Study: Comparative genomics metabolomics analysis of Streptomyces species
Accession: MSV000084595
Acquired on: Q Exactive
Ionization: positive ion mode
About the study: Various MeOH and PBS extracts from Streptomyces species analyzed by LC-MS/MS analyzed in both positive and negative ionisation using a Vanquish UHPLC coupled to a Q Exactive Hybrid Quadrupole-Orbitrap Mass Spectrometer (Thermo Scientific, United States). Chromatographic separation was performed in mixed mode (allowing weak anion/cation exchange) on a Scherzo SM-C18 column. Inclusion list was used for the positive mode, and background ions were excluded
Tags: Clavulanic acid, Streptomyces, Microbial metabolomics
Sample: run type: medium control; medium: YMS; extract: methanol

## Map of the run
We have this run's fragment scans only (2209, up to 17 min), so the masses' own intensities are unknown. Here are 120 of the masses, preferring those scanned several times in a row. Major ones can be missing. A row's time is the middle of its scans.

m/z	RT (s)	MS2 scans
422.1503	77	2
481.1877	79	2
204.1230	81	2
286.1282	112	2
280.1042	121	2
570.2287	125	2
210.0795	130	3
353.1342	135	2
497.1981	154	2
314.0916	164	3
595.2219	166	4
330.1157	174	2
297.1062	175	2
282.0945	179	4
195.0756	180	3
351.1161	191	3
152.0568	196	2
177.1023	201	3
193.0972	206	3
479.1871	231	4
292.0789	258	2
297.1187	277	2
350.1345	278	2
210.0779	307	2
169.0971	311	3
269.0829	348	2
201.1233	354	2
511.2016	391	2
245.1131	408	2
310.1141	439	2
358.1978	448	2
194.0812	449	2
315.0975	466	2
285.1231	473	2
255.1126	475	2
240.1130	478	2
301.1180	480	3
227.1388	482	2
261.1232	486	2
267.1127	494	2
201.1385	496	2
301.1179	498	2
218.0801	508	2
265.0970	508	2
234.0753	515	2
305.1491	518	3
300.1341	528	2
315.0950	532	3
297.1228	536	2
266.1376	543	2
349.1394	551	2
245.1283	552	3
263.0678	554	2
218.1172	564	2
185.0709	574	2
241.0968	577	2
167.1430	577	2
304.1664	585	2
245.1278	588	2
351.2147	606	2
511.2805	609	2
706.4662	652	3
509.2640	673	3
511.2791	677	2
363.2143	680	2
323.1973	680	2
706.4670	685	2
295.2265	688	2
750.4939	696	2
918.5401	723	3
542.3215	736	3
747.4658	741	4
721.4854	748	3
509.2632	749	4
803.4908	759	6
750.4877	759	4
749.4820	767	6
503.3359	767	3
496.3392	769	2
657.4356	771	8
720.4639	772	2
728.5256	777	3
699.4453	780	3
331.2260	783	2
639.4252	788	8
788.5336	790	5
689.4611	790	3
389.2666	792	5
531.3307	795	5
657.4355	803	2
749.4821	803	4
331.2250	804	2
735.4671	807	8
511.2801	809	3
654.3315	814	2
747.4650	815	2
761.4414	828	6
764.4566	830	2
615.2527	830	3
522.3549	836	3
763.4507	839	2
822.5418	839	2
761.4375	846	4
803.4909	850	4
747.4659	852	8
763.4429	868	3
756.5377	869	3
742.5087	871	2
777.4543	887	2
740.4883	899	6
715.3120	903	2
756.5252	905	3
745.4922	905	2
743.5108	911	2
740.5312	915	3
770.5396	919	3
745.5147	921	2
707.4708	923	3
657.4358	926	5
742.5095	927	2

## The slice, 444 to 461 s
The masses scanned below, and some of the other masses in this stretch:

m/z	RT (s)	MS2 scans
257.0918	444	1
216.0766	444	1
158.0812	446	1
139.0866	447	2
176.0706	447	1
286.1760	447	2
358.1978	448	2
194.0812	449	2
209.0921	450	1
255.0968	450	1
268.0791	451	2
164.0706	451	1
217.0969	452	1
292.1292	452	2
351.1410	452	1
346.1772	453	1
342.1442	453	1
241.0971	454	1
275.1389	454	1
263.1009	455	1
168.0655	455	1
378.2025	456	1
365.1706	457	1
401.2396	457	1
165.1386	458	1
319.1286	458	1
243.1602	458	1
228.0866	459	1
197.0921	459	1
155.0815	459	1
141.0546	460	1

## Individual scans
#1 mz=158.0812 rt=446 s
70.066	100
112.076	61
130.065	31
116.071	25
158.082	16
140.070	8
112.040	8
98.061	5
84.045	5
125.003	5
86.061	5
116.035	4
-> Likely N-acetylproline, CC(=O)N1CCCC1C(=O)O (C7H11NO3, [M+H]+). Class: Carboxylic acids and derivatives.
Structure candidates for C7H11NO3 [M+H]+, most likely first:
- N-acetylproline, CC(=O)N1CCCC1C(=O)O (0.80)
- other (0.20)
Peak formulas, by exact mass:
- m/z 158.082 C7H12NO3+ precursor
- m/z 140.070 C7H10NO2+ (H2O lost)
- m/z 116.071 C5H10NO2+ (C2H2O lost)
- m/z 116.035 C4H6NO3+ (C3H6 lost)
- m/z 112.076 C6H10NO+ (CH2O2 lost)
- m/z 112.040 C5H6NO2+ (C2H6O lost)
- m/z 98.061 C5H8NO+ (C2H4O2 lost)
- m/z 86.061 C4H8NO+ (C3H4O2 lost)
- m/z 84.045 C4H6NO+ (C3H6O2 lost)
- m/z 70.066 C4H8N+ pyrrolinium (proline/pyrrolidine immonium)

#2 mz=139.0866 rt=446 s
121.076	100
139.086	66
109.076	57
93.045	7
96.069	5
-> Composition C7H11N2O+; not identified further.
Peak formulas, by exact mass:
- m/z 139.086 C7H11N2O+ precursor
- m/z 121.076 C7H9N2+ (H2O lost)
- m/z 109.076 C6H9N2+ (CH2O lost)
- m/z 93.045 C5H5N2+ (C2H6O lost)

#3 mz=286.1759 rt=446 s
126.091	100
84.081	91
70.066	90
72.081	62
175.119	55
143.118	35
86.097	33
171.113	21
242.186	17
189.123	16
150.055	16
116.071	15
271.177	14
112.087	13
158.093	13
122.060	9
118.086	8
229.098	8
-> Tentative composition C13H24N3O4+. Class: Carboxylic acids and derivatives.
Peak formulas, by exact mass:
- m/z 242.186 C12H24N3O2+ (CO2 lost)
- m/z 189.123 C8H17N2O3+ (C5H7NO lost)
- m/z 171.113 C8H15N2O2+ (C5H9NO2 lost)
- m/z 158.093 C6H12N3O2+ (C7H12O2 lost)
- m/z 150.055 C8H8NO2+
- m/z 143.118 C7H15N2O+ (C6H9NO3 lost)
- m/z 126.091 C7H12NO+ (C6H12N2O3 lost)
- m/z 122.060 C7H8NO+ (C6H16N2O3 lost)
- m/z 118.086 C5H12NO2+ (C8H12N2O2 lost)
- m/z 116.071 C5H10NO2+ (C8H14N2O2 lost)
- m/z 112.087 C5H10N3+ (C8H14O4 lost)
- m/z 86.097 C5H12N+
- m/z 84.081 C5H10N+
- m/z 72.081 C4H10N+
- m/z 70.066 C4H8N+

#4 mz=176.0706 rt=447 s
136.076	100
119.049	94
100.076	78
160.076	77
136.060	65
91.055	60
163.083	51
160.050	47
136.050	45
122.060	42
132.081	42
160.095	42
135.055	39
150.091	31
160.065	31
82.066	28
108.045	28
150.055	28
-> Composition C10H10NO2+; not identified further.

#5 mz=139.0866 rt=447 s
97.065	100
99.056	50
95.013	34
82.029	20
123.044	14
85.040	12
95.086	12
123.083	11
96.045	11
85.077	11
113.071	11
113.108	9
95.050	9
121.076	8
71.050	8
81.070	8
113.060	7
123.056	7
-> Tentative composition C7H11N2O+.
Peak formulas, by exact mass:
- m/z 123.056 C6H7N2O+ (CH4 lost)
- m/z 121.076 C7H9N2+ (H2O lost)
- m/z 113.071 C5H9N2O+ (C2H2 lost)
- m/z 99.056 C4H7N2O+ (C3H4 lost)
- m/z 97.065 C6H9O+ (CH2N2 lost)
- m/z 96.045 C5H6NO+ (C2H5N lost)
- m/z 95.050 C6H7O+ (CH4N2 lost)
- m/z 85.077 C4H9N2+ (C3H2O lost)
- m/z 85.040 C3H5N2O+ (C4H6 lost)
- m/z 82.029 C4H4NO+ (C3H7N lost)
- m/z 81.070 C6H9+ (CH2N2O lost)
- m/z 71.050 C4H7O+ (C3H4N2 lost)

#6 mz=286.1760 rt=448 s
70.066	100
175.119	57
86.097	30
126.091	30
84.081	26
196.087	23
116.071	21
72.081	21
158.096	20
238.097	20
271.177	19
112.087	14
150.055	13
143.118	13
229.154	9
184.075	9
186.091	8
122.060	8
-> Ion C13H24N3O4+, likely [M+H]+ of C13H23N3O4; structure open.
Peak formulas, by exact mass:
- m/z 229.154 C11H21N2O3+ (C2H3NO lost)
- m/z 158.096 C11H12N+
- m/z 150.055 C8H8NO2+
- m/z 143.118 C7H15N2O+ (C6H9NO3 lost)
- m/z 126.091 C7H12NO+ (C6H12N2O3 lost)
- m/z 122.060 C7H8NO+ (C6H16N2O3 lost)
- m/z 116.071 C5H10NO2+ (C8H14N2O2 lost)
- m/z 112.087 C5H10N3+ (C8H14O4 lost)
- m/z 86.097 C5H12N+
- m/z 84.081 C5H10N+
- m/z 72.081 C4H10N+
- m/z 70.066 C4H8N+

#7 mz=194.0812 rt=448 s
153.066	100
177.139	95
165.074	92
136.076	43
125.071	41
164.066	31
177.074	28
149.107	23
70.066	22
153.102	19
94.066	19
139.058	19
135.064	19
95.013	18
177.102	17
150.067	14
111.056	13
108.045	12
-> Composition C10H12NO3+; not identified further. This ion alone may not settle the call. Much of the strong signal is not assigned to this ion.

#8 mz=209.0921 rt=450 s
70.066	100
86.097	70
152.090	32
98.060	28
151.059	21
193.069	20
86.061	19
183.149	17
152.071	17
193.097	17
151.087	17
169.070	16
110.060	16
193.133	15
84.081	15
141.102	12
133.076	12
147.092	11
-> Tentative composition C10H13N2O3+.
Peak formulas, by exact mass:
- m/z 152.071 C8H10NO2+ (C2H3NO lost)
- m/z 151.087 C8H11N2O+ (C2H2O2 lost)
- m/z 147.092 C9H11N2+ (CH2O3 lost)
- m/z 133.076 C8H9N2+ (C2H4O3 lost)
- m/z 110.060 C6H8NO+ (C4H5NO2 lost)
- m/z 98.060 C5H8NO+ (C5H5NO2 lost)
- m/z 86.061 C4H8NO+ (C6H5NO2 lost)
- m/z 84.081 C5H10N+ (C5H3NO3 lost)
- m/z 70.066 C4H8N+ (C6H5NO3 lost)

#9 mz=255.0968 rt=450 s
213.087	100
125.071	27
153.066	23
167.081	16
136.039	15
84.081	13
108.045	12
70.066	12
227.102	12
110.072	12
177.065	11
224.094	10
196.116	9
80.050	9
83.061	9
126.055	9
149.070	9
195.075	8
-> Losses from the precursor: CO to 227.102, C2H2O to 213.087. Low-mass fragments fit 167.081 C8H11N2O2+, 153.066 C7H9N2O2+, 126.055 C6H8NO2+, 125.071 C6H9N2O+, 110.072 C5H8N3+, 108.045 C6H6NO+, 84.081 C5H10N+, 83.061 C4H7N2+. No formula scored well. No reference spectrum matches.

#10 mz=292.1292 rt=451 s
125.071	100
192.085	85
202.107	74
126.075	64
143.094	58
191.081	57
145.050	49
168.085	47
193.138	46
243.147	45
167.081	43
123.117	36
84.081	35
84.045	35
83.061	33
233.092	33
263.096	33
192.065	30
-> Low-mass fragments fit 167.081 C8H11N2O2+, 145.050 C6H9O4+, 125.071 C6H9N2O+, 123.117 C9H15+, 84.081 C5H10N+, 84.045 C4H6NO+, 83.061 C4H7N2+. Possible markers: 84.081 (lysine or pipecolate immonium), 84.045 (glutamate or glutamine fragment). No formula scored well. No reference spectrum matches.

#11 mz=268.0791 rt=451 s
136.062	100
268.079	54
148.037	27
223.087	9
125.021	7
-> Tentative composition C10H15NNaO6+. This ion alone may not settle the call.

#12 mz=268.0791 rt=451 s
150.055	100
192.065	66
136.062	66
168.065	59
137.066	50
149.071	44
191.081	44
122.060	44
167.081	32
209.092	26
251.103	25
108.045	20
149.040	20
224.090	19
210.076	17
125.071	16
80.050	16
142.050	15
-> Tentative composition C10H15NNaO6+. This ion alone may not settle the call.
Peak formulas, by exact mass:
- m/z 224.090 C9H15NNaO4+ (CO2 lost)
- m/z 210.076 C10H12NO4+
- m/z 192.065 C10H10NO3+
- m/z 168.065 C8H10NO3+ (C2H5NaO3 lost)
- m/z 150.055 C8H8NO2+
- m/z 142.050 C6H8NO3+ (C4H7NaO3 lost)
- m/z 122.060 C7H8NO+ (C3H7NaO5 lost)
- m/z 108.045 C6H6NO+ (C4H9NaO5 lost)
- m/z 80.050 C5H6N+ (C5H9NaO6 lost)

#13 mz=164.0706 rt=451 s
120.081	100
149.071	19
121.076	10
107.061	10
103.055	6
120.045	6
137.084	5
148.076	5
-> Composition C9H10NO2+; not identified further.
Peak formulas, by exact mass:
- m/z 120.081 C8H10N+ (CO2 lost)
- m/z 120.045 C7H6NO+ (C2H4O lost)
- m/z 103.055 C8H7+ (CH3NO2 lost)

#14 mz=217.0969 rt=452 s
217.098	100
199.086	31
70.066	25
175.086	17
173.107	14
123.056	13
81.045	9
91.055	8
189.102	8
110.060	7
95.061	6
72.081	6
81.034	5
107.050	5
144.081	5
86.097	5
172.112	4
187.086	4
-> Composition C12H13N2O2+; not identified further.
Peak formulas, by exact mass:
- m/z 217.098 C12H13N2O2+ precursor
- m/z 199.086 C12H11N2O+ (H2O lost)
- m/z 189.102 C11H13N2O+ (CO lost)
- m/z 175.086 C10H11N2O+ (C2H2O lost)
- m/z 173.107 C11H13N2+ (CO2 lost)
- m/z 144.081 C10H10N+ (C2H3NO2 lost)
- m/z 123.056 C6H7N2O+ (C6H6O lost)
- m/z 110.060 C6H8NO+ (C6H5NO lost)
- m/z 107.050 C7H7O+ (C5H6N2O lost)
- m/z 95.061 C5H7N2+ (C7H6O2 lost)
- m/z 91.055 C7H7+ (C5H6N2O2 lost)
- m/z 81.045 C4H5N2+ (C8H8O2 lost)
- m/z 81.034 C5H5O+ (C7H8N2O lost)
- m/z 70.066 C4H8N+ (C8H5NO2 lost)

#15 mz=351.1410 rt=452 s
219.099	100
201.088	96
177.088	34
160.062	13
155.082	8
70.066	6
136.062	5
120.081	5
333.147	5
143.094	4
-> Losses from the precursor: C5H8O4 to 219.099. Low-mass fragments fit 160.062 C7H6N5+, 155.082 C7H11N2O2+, 136.062 C5H6N5+. Candidate ion formulas, none certain: C14H19N6O5+, score 0.42. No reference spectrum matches.

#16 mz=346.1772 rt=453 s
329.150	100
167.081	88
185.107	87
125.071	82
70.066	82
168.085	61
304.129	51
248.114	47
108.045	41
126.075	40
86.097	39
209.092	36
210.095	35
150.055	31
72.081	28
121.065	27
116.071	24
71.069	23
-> Low-mass fragments fit 167.081 C8H11N2O2+, 125.071 C6H9N2O+, 121.065 C8H9O+, 116.071 C5H10NO2+, 108.045 C6H6NO+, 86.097 C5H12N+. Possible markers: 86.097 (leucine or isoleucine immonium). No formula scored well. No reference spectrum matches.

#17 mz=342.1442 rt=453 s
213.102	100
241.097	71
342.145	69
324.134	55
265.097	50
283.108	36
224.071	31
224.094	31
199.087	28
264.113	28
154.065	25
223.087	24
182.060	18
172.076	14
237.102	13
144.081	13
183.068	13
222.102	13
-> Losses from the precursor: H2O to 324.134, C5H7NO3 to 213.102. Candidate ion formulas, none certain: C18H20N3O4+, score 0.84. Top candidate: [M+H]+ of C18H19N3O4. If C18H20N3O4+: fragment formulas: 324.134 C18H18N3O3+, 283.108 C16H15N2O3+, 265.097 C16H13N2O2+, 264.113 C16H14N3O+, 241.097 C14H13N2O2+, 237.102 C15H13N2O+, 224.071 C14H10NO2+, 223.087 C14H11N2O+, 222.102 C14H12N3+, 213.102 C13H13N2O+, 199.087 C12H11N2O+, 182.060 C12H8NO+, 172.076 C11H10NO+, 154.065 C11H8N+, 144.081 C10H10N+. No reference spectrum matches.

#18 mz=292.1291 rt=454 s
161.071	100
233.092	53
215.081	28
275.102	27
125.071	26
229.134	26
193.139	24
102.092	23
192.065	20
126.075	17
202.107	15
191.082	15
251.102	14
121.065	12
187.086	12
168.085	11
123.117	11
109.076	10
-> Tentative composition C14H18N3O4+.
Peak formulas, by exact mass:
- m/z 275.102 C14H15N2O4+ (NH3 lost)
- m/z 251.102 C12H15N2O4+ (C2H3N lost)
- m/z 233.092 C12H13N2O3+ (C2H5NO lost)
- m/z 215.081 C12H11N2O2+ (C2H7NO2 lost)
- m/z 192.065 C10H10NO3+ (C4H8N2O lost)
- m/z 191.082 C10H11N2O2+ (C4H7NO2 lost)
- m/z 187.086 C11H11N2O+ (C3H7NO3 lost)
- m/z 161.071 C9H9N2O+ (C5H9NO3 lost)
- m/z 125.071 C6H9N2O+ (C8H9NO3 lost)
- m/z 123.117 C9H15+ (C5H3N3O4 lost)
- m/z 121.065 C8H9O+ (C6H9N3O3 lost)
- m/z 109.076 C6H9N2+ (C8H9NO4 lost)
- m/z 102.092 C5H12NO+ (C9H6N2O3 lost)

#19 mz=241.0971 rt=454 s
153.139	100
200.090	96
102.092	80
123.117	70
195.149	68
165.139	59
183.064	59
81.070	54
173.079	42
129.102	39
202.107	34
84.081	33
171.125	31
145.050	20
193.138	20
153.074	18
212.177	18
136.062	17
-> Tentative composition C14H13N2O2+. This ion alone may not settle the call. Much of the strong signal is not assigned to this ion.

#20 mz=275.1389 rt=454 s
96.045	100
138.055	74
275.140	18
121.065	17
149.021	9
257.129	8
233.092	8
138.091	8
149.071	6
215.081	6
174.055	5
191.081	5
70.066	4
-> Ion C15H19N2O3+, likely [M+H]+ of C15H18N2O3; structure open.
Peak formulas, by exact mass:
- m/z 275.140 C15H19N2O3+ precursor
- m/z 257.129 C15H17N2O2+ (H2O lost)
- m/z 233.092 C12H13N2O3+ (C3H6 lost)
- m/z 215.081 C12H11N2O2+ (C3H8O lost)
- m/z 191.081 C10H11N2O2+ (C5H8O lost)
- m/z 174.055 C10H8NO2+ (C5H11NO lost)
- m/z 149.071 C8H9N2O+ (C7H10O2 lost)
- m/z 138.091 C8H12NO+ (C7H7NO2 lost)
- m/z 138.055 C7H8NO2+ (C8H11NO lost)
- m/z 121.065 C8H9O+ (C7H10N2O2 lost)
- m/z 96.045 C5H6NO+ (C10H13NO2 lost)
- m/z 70.066 C4H8N+

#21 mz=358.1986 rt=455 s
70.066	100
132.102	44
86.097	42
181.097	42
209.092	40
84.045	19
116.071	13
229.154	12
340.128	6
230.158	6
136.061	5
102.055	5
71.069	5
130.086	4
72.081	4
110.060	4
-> Ion C16H28N3O6+, likely [M+H]+ of C16H27N3O6; structure open.
Structure candidates for C16H27N3O6 [M+H]+, most likely first:
- Glu-Pro-Ile, CCC(C)C(NC(=O)C1CCCN1C(=O)C(N)CCC(=O)O)C(=O)O (0.15)
- Glu-Pro-Leu, CC(C)CC(NC(=O)C1CCCN1C(=O)C(N)CCC(=O)O)C(=O)O (0.08)
- Glu-Ile-Pro, CCC(C)C(NC(=O)C(N)CCC(=O)O)C(=O)N1CCCC1C(=O)O (0.06)
- other (0.71)
Peak formulas, by exact mass:
- m/z 229.154 C11H21N2O3+ (C5H7NO3 lost)
- m/z 209.092 C10H13N2O3+ (C6H15NO3 lost)
- m/z 181.097 C9H13N2O2+ (C7H15NO4 lost)
- m/z 136.061 C4H10NO4+
- m/z 132.102 C6H14NO2+
- m/z 130.086 C6H12NO2+
- m/z 116.071 C5H10NO2+
- m/z 110.060 C6H8NO+
- m/z 102.055 C4H8NO2+
- m/z 86.097 C5H12N+
- m/z 84.045 C4H6NO+
- m/z 72.081 C4H10N+
- m/z 70.066 C4H8N+

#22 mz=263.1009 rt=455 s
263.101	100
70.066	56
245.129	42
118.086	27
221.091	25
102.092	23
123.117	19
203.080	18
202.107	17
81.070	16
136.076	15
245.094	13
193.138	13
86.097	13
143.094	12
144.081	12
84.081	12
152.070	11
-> Losses from the precursor: C2H2O to 221.091, C2H4O2 to 203.080. Low-mass fragments fit 152.070 C8H10NO2+, 144.081 C10H10N+, 136.076 C8H10NO+, 118.086 C5H12NO2+, 102.092 C5H12NO+, 86.097 C5H12N+, 84.081 C5H10N+, 81.070 C6H9+. Possible markers: 136.076 (tyrosine immonium), 86.097 (leucine or isoleucine immonium), 84.081 (lysine or pipecolate immonium). No formula scored well. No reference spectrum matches.

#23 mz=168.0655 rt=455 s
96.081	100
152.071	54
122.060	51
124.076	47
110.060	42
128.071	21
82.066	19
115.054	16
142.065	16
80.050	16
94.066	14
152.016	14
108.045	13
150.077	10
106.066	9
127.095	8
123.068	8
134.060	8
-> Composition C8H10NO3+; not identified further.
Peak formulas, by exact mass:
- m/z 124.076 C7H10NO+ (CO2 lost)
- m/z 122.060 C7H8NO+ (CH2O2 lost)
- m/z 110.060 C6H8NO+ (C2H2O2 lost)
- m/z 108.045 C6H6NO+ (C2H4O2 lost)
- m/z 106.066 C7H8N+ (CH2O3 lost)
- m/z 96.081 C6H10N+ (C2O3 lost)
- m/z 94.066 C6H8N+ (C2H2O3 lost)
- m/z 82.066 C5H8N+ (C3H2O3 lost)
- m/z 80.050 C5H6N+ (C3H4O3 lost)

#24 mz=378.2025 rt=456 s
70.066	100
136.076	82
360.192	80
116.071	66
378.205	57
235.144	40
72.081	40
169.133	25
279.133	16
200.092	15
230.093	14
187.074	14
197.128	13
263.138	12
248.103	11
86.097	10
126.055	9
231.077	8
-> Ion C19H28N3O5+, likely [M+H]+ of C19H27N3O5; structure open. Class: Carboxylic acids and derivatives. A better scan would help confirm this.
Structure candidates for C19H27N3O5 [M+H]+, most likely first:
- Val-Tyr-Pro, CC(C)C(N)C(=O)NC(Cc1ccc(O)cc1)C(=O)N1CCCC1C(=O)O (0.25)
- Tyr-Val-Pro, CC(C)C(NC(=O)C(N)Cc1ccc(O)cc1)C(=O)N1CCCC1C(=O)O (0.18)
- other (0.57)
Peak formulas, by exact mass:
- m/z 378.205 C19H28N3O5+ precursor
- m/z 360.192 C19H26N3O4+ (H2O lost)
- m/z 279.133 C14H19N2O4+ (C5H9NO lost)
- m/z 248.103 C12H14N3O3+ (C7H14O2 lost)
- m/z 235.144 C13H19N2O2+ (C6H9NO3 lost)
- m/z 231.077 C12H11N2O3+ (C7H17NO2 lost)
- m/z 230.093 C12H12N3O2+ (C7H16O3 lost)
- m/z 200.092 C9H14NO4+ (C10H14N2O lost)
- m/z 197.128 C10H17N2O2+ (C9H11NO3 lost)
- m/z 187.074 C10H9N3O+•
- m/z 169.133 C9H17N2O+
- m/z 136.076 C8H10NO+
- m/z 126.055 C6H8NO2+
- m/z 116.071 C5H10NO2+
- m/z 86.097 C5H12N+
- m/z 72.081 C4H10N+
- m/z 70.066 C4H8N+

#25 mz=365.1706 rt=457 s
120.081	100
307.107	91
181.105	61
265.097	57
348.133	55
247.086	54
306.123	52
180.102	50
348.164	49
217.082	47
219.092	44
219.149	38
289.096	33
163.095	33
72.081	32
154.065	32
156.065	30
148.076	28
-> Tentative composition C18H25N2O6+.
Peak formulas, by exact mass:
- m/z 265.097 C16H13N2O2+
- m/z 247.086 C16H11N2O+
- m/z 219.149 C13H19N2O+ (C5H6O5 lost)
- m/z 219.092 C15H11N2+
- m/z 217.082 C8H13N2O5+ (C10H12O lost)
- m/z 180.102 C10H14NO2+ (C8H11NO4 lost)
- m/z 156.065 C7H10NO3+
- m/z 154.065 C11H8N+
- m/z 148.076 C9H10NO+
- m/z 120.081 C8H10N+
- m/z 72.081 C4H10N+

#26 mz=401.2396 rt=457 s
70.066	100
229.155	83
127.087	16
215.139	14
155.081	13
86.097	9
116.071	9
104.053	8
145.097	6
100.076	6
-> Ion C18H33N4O6+, likely [M+H]+ of C18H32N4O6; structure open.
Peak formulas, by exact mass:
- m/z 229.155 C11H21N2O3+ (C7H12N2O3 lost)
- m/z 215.139 C10H19N2O3+ (C8H14N2O3 lost)
- m/z 155.081 C7H11N2O2+
- m/z 145.097 C6H13N2O2+
- m/z 127.087 C6H11N2O+
- m/z 116.071 C5H10NO2+
- m/z 100.076 C5H10NO+
- m/z 86.097 C5H12N+
- m/z 70.066 C4H8N+

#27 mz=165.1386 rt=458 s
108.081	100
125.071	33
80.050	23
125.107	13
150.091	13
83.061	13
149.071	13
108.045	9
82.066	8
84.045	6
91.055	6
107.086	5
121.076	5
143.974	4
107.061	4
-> Ion C10H17N2+, likely [M+H]+ of C10H16N2; structure open.
Structure candidates for C10H16N2 [M+H]+, most likely first:
- 2,3,5-trimethyl-3,4-dihydro-1H-pyrrolo[1,2-c]pyrimidine, Cc1ccn2c1CC(C)N(C)C2 (0.10)
- C1=C(C2=NCCCC2)CCCN1 (0.09)
- 6-(pyrrolidin-2-ylidenemethyl)-2,3,4,5-tetrahydropyridine, C(=C1CCCN1)C1=NCCCC1 (0.06)
- 2,7-diazatricyclo[6.2.2.02,7]dodec-4-ene, C1=CCN2C3CCC(CC3)N2C1 (0.06)
- C#CC1CN2CCC1CC2CN (0.04)
- other (0.65)
Peak formulas, by exact mass:
- m/z 125.107 C7H13N2+ (C3H4 lost)
- m/z 121.076 C7H9N2+ (C3H8 lost)
- m/z 108.081 C7H10N+ (C3H7N lost)
- m/z 107.086 C8H11+ (C2H6N2 lost)
- m/z 107.061 C6H7N2+ (C4H10 lost)
- m/z 91.055 C7H7+ (C3H10N2 lost)
- m/z 83.061 C4H7N2+ (C6H10 lost)
- m/z 82.066 C5H8N+ (C5H9N lost)
- m/z 80.050 C5H6N+ (C5H11N lost)

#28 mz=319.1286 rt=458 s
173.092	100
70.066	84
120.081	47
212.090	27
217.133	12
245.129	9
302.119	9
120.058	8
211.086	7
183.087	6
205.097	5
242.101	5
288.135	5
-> Tentative composition C16H19N2O5+. This ion alone may not settle the call.
Peak formulas, by exact mass:
- m/z 245.129 C14H17N2O2+ (C2H2O3 lost)
- m/z 217.133 C13H17N2O+ (C3H2O4 lost)
- m/z 211.086 C13H11N2O+ (C3H8O4 lost)
- m/z 205.097 C11H13N2O2+ (C5H6O3 lost)
- m/z 173.092 C7H13N2O3+ (C9H6O2 lost)
- m/z 120.081 C8H10N+ (C8H9NO5 lost)
- m/z 70.066 C4H8N+

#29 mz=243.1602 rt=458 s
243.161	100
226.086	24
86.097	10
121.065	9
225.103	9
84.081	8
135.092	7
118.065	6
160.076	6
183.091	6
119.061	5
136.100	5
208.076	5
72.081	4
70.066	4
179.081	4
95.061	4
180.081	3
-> Low-mass fragments fit 135.092 C8H11N2+, 119.061 C7H7N2+, 118.065 C8H8N+, 95.061 C5H7N2+, 86.097 C5H12N+, 84.081 C5H10N+. Possible markers: 84.081 (lysine or pipecolate immonium). No formula scored well. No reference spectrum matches.

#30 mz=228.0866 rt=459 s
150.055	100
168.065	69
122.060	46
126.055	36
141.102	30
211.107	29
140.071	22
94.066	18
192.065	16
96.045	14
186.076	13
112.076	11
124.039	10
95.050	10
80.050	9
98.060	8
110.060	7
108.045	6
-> Composition C10H14NO5+; not identified further.
Peak formulas, by exact mass:
- m/z 192.065 C10H10NO3+ (2 H2O lost)
- m/z 186.076 C8H12NO4+ (C2H2O lost)
- m/z 168.065 C8H10NO3+ (C2H4O2 lost)
- m/z 150.055 C8H8NO2+ (C2H6O3 lost)
- m/z 140.071 C7H10NO2+ (C3H4O3 lost)
- m/z 126.055 C6H8NO2+ (C4H6O3 lost)
- m/z 124.039 C6H6NO2+ (C4H8O3 lost)
- m/z 122.060 C7H8NO+ (C3H6O4 lost)
- m/z 112.076 C6H10NO+ (C4H4O4 lost)
- m/z 110.060 C6H8NO+ (C4H6O4 lost)
- m/z 108.045 C6H6NO+ (C4H8O4 lost)
- m/z 98.060 C5H8NO+ (C5H6O4 lost)
- m/z 96.045 C5H6NO+ (C5H8O4 lost)
- m/z 95.050 C6H7O+ (C4H7NO4 lost)
- m/z 94.066 C6H8N+ (C4H6O5 lost)
- m/z 80.050 C5H6N+ (C5H8O5 lost)

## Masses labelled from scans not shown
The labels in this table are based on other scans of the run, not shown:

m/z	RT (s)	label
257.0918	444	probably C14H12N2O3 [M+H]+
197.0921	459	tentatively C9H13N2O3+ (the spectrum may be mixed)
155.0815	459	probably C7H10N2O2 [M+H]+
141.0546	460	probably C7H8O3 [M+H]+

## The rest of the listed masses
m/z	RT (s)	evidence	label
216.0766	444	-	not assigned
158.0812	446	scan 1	likely N-acetylproline, C7H11NO3 [M+H]+
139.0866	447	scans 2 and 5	C7H11N2O+
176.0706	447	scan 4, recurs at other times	probably C10H10NO2+ (perhaps background, or a peak's tail)
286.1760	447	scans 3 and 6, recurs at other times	probably C13H23N3O4 [M+H]+ (perhaps background, or a peak's tail)
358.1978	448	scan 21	probably C16H27N3O6 [M+H]+
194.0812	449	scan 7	probably C10H12NO3+ (the spectrum may be mixed)
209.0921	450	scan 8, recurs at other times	tentatively C10H13N2O3+ (perhaps background, or a peak's tail)
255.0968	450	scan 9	not assigned
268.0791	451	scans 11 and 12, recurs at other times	tentatively C10H15NNaO6+ (perhaps background, or a peak's tail)
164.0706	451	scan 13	C9H10NO2+
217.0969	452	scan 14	C12H13N2O2+
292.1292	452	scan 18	tentatively C14H18N3O4+
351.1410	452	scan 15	not assigned
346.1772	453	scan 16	not assigned
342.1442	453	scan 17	not assigned
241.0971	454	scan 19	tentatively C14H13N2O2+ (the spectrum may be mixed)
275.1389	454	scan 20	probably C15H18N2O3 [M+H]+
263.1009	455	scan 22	not assigned
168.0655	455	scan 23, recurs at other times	C8H10NO3+ (perhaps background, or a peak's tail)
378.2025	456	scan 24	probably C19H27N3O5 [M+H]+
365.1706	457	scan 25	tentatively C18H25N2O6+
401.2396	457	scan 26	probably C18H32N4O6 [M+H]+
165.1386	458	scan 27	probably C10H16N2 [M+H]+
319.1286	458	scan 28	tentatively C16H19N2O5+
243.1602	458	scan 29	not assigned
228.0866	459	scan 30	C10H14NO5+